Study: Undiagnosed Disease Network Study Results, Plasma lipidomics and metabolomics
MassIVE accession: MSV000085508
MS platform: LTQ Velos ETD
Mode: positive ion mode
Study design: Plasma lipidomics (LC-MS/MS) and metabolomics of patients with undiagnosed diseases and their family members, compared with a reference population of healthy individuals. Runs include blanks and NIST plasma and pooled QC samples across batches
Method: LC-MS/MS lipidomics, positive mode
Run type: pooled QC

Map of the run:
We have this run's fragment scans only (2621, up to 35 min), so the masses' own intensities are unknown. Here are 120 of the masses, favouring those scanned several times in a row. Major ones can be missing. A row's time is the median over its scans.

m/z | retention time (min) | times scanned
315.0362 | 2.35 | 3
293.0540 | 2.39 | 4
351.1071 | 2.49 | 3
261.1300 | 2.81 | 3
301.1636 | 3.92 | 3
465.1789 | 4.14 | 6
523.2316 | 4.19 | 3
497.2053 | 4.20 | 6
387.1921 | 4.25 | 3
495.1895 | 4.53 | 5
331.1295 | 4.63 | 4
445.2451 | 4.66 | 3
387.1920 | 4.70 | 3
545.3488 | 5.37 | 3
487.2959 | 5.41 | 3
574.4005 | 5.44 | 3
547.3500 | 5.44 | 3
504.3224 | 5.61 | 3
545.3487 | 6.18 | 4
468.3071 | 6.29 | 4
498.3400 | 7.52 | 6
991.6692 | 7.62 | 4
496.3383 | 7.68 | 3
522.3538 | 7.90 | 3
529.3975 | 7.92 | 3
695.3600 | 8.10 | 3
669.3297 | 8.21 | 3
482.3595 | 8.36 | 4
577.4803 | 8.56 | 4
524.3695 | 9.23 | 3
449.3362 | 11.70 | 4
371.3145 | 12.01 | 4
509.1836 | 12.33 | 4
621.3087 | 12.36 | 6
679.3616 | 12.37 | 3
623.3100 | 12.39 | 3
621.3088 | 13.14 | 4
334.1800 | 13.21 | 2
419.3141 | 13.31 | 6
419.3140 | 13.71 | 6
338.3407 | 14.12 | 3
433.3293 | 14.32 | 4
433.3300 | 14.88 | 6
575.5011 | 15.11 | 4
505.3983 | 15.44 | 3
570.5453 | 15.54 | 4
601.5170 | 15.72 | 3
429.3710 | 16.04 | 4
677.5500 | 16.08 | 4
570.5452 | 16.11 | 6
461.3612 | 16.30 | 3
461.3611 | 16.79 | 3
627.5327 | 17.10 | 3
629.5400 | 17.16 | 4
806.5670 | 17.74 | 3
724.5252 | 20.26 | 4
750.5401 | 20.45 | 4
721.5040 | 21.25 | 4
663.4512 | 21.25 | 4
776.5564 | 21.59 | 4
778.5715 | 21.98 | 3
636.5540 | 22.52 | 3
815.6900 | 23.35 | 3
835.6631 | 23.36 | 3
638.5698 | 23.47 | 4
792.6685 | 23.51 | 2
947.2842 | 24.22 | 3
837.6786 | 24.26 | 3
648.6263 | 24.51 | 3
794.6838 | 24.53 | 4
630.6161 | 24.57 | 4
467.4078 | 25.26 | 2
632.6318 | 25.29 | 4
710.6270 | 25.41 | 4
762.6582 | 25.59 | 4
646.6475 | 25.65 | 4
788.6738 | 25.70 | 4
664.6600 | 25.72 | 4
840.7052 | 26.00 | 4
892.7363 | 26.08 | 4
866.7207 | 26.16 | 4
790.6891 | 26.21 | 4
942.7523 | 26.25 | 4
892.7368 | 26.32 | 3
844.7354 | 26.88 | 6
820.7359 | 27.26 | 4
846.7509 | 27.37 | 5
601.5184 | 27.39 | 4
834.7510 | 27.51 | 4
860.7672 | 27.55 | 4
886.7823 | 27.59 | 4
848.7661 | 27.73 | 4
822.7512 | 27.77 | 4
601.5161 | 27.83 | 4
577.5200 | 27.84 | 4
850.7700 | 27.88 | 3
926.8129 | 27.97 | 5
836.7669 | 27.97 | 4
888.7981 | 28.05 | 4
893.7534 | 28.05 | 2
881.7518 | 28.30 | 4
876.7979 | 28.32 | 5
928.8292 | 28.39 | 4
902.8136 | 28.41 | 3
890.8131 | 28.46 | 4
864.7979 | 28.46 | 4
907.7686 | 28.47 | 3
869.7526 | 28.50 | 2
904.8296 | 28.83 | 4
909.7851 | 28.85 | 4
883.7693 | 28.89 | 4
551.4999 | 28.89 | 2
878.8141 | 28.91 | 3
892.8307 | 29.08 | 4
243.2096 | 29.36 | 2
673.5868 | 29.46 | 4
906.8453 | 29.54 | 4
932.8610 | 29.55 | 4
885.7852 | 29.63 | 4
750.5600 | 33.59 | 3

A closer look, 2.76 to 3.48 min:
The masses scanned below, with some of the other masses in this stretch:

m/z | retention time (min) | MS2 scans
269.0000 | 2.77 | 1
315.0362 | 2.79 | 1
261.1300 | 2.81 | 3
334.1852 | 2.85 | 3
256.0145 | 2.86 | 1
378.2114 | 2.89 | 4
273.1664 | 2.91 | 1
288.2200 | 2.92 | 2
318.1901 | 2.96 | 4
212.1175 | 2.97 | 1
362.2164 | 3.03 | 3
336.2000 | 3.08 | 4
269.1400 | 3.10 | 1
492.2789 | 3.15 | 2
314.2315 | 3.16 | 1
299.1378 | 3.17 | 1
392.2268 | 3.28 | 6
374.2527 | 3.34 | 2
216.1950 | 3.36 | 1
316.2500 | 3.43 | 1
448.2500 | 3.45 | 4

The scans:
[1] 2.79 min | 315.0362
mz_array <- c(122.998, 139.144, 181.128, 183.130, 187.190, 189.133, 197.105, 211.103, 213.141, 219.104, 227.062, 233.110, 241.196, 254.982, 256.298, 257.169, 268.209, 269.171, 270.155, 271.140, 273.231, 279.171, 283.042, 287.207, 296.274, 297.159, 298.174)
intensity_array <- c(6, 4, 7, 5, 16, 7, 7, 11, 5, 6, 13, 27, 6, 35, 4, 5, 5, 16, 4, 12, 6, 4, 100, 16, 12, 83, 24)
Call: Reads as inorganic or metal-containing ion. A better scan would help confirm this.

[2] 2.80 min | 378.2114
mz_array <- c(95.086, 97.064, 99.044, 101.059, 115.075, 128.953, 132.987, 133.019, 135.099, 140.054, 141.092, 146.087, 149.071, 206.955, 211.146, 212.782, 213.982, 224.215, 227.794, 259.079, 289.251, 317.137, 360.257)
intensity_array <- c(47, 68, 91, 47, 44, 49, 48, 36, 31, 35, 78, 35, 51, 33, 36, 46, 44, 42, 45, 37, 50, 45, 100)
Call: Ion formula probably C17H32NO8+. Another ion of the same compound would help confirm this.

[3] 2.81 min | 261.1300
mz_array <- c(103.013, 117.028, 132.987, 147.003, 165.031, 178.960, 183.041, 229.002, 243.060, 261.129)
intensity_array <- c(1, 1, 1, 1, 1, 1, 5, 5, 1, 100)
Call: Ion formula probably C10H22NaO6+. Another ion of the same compound would help confirm this.

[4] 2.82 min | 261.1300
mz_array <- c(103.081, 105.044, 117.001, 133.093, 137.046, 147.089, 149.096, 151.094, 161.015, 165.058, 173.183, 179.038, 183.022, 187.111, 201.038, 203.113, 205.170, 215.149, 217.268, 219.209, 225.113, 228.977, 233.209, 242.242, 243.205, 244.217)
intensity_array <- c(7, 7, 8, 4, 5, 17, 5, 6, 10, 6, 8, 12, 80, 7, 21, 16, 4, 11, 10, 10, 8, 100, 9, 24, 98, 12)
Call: Ion formula probably C10H22NaO6+. Another ion of the same compound would help confirm this. Some main peaks are unassigned, so the spectrum may be mixed.

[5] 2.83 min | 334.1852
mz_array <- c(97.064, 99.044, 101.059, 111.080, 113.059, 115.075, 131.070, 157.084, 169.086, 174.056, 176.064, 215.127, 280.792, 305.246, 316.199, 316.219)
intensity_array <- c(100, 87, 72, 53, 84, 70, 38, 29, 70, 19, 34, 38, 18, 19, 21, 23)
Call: Likely formula C15H24O7 ([M+NH4]+, ion C15H28NO7+). A better scan would help confirm this.
Peak formulas, by exact mass:
215.127 C11H19O4+
169.086 C9H13O3+
131.070 C6H11O3+
115.075 C6H11O2+
113.059 C6H9O2+
111.080 C7H11O+
101.059 C5H9O2+
99.044 C5H7O2+
97.064 C6H9O+

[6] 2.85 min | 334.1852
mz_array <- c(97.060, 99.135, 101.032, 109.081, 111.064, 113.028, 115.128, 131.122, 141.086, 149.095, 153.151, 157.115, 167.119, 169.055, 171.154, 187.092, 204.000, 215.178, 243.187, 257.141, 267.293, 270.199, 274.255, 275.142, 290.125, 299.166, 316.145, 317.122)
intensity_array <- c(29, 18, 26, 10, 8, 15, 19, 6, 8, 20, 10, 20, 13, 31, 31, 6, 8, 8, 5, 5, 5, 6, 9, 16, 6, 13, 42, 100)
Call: The ion is C15H28NO7+. A better scan would help confirm this. Some main peaks are unassigned, so the spectrum may be mixed.

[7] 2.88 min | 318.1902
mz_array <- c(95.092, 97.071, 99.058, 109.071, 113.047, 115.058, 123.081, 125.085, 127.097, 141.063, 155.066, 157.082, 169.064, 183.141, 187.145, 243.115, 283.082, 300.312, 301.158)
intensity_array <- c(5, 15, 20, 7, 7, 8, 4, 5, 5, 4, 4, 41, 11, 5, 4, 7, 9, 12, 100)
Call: The ion is C15H28NO6+. A better scan would help confirm this. Some main peaks are unassigned, so the spectrum may be mixed.

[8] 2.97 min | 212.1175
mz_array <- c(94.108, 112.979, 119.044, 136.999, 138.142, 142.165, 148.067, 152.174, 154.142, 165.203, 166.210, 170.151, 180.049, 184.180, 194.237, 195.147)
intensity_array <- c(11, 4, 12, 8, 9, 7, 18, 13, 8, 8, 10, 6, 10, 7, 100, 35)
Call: Ion formula probably C13H14N3+. A better scan would help confirm this. Some main peaks are unassigned, so the spectrum may be mixed.

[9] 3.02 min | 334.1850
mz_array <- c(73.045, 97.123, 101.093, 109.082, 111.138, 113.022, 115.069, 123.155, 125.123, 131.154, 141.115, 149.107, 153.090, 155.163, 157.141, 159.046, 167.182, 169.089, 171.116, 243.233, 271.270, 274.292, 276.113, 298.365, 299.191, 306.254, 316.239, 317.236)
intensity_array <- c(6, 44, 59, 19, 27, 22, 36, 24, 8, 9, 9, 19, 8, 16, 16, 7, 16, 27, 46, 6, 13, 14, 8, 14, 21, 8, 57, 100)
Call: The ion is C15H28NO7+. A better scan would help confirm this. Some main peaks are unassigned, so the spectrum may be mixed.

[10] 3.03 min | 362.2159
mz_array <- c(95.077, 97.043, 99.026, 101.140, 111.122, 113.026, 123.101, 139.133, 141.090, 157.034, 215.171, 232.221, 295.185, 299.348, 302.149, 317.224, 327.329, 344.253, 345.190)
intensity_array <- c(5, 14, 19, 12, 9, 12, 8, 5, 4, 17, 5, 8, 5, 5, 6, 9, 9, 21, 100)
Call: Likely formula C17H28O7 ([M+NH4]+, ion C17H32NO7+). A better scan would help confirm this.
Peak formulas, by exact mass:
345.190 C17H29O7+ (loss of NH3)
141.090 C8H13O2+

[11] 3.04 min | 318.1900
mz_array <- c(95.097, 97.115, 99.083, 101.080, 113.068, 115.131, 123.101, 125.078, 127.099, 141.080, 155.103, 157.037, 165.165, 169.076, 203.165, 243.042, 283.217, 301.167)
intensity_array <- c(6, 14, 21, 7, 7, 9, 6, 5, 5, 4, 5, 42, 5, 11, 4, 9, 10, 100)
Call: The ion is C15H28NO6+. A better scan would help confirm this.

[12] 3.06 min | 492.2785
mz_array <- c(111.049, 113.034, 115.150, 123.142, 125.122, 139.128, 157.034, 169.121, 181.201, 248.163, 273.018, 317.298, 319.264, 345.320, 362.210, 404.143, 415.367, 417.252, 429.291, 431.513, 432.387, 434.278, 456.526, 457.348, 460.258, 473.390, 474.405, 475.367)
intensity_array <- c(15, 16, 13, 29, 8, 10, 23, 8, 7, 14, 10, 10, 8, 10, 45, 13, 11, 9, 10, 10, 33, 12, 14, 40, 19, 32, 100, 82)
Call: The ion is C23H42NO10+. A better scan would help confirm this.

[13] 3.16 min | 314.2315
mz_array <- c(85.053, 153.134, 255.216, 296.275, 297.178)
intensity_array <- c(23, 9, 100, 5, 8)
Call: Ion formula probably C17H32NO4+. A better scan would help confirm this. Some main peaks are unassigned, so the spectrum may be mixed.

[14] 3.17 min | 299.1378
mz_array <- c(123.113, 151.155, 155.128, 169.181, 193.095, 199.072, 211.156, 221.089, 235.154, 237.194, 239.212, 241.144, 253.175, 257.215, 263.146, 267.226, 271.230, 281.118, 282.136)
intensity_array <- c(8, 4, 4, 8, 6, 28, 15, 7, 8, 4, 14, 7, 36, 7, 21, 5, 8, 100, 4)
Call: Ion formula probably C17H19N2O3+. A better scan would help confirm this.

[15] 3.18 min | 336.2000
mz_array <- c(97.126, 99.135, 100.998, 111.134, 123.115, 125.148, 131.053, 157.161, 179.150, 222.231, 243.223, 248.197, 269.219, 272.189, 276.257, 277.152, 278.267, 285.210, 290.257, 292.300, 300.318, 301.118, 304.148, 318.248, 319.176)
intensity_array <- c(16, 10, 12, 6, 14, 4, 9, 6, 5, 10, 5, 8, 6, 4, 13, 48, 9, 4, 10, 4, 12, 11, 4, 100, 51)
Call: Ion formula probably C15H30NO7+. Another ion of the same compound would help confirm this.

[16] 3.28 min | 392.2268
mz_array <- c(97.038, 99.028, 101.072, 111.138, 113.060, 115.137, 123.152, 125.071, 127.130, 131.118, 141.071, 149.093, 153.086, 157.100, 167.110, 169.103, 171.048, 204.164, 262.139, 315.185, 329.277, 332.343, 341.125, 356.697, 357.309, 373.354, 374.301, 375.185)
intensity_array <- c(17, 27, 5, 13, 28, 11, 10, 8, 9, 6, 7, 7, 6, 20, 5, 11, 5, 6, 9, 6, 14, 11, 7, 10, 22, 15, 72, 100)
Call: By mass alone: 131.118 C6H15N2O+, 125.071 C6H9N2O+.

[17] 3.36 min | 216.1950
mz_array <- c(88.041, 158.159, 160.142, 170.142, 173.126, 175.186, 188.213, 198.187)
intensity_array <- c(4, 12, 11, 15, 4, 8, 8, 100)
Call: Ion formula probably C12H26NO2+.

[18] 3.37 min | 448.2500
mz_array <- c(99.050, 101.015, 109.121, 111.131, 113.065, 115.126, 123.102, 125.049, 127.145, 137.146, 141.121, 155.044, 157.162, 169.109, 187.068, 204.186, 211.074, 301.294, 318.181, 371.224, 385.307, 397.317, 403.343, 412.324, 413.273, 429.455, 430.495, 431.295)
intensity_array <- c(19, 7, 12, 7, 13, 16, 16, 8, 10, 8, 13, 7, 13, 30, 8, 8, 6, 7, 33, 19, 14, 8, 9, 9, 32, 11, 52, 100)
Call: By mass alone: 155.044 C6H7N2O3+.

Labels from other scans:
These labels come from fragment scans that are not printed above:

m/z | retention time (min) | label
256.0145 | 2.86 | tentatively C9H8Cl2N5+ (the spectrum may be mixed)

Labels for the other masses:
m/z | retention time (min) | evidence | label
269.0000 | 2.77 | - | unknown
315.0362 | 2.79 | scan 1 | probably an inorganic or metal-containing ion
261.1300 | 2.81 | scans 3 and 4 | tentatively C10H22NaO6+
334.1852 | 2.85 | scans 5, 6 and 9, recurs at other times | probably C15H24O7 [M+NH4]+ (perhaps background, or a peak's tail)
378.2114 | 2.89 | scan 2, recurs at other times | tentatively C17H32NO8+ (perhaps background, or a peak's tail)
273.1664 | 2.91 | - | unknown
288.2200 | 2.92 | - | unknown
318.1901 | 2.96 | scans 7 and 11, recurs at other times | probably C15H28NO6+ (the spectrum may be mixed) (perhaps background, or a peak's tail)
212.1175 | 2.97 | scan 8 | tentatively C13H14N3+ (the spectrum may be mixed)
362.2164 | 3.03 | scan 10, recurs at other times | probably C17H28O7 [M+NH4]+ (perhaps background, or a peak's tail)
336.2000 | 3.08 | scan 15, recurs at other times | tentatively C15H30NO7+ (perhaps background, or a peak's tail)
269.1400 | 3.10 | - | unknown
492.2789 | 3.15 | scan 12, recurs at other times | probably C23H42NO10+ (perhaps background, or a peak's tail)
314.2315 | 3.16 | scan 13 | tentatively C17H32NO4+ (the spectrum may be mixed)
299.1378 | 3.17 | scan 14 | tentatively C17H19N2O3+
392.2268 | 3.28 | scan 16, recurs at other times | unknown (perhaps background, or a peak's tail)
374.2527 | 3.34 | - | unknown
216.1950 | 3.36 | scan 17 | tentatively C12H26NO2+
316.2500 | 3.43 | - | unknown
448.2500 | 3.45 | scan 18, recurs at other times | unknown (perhaps background, or a peak's tail)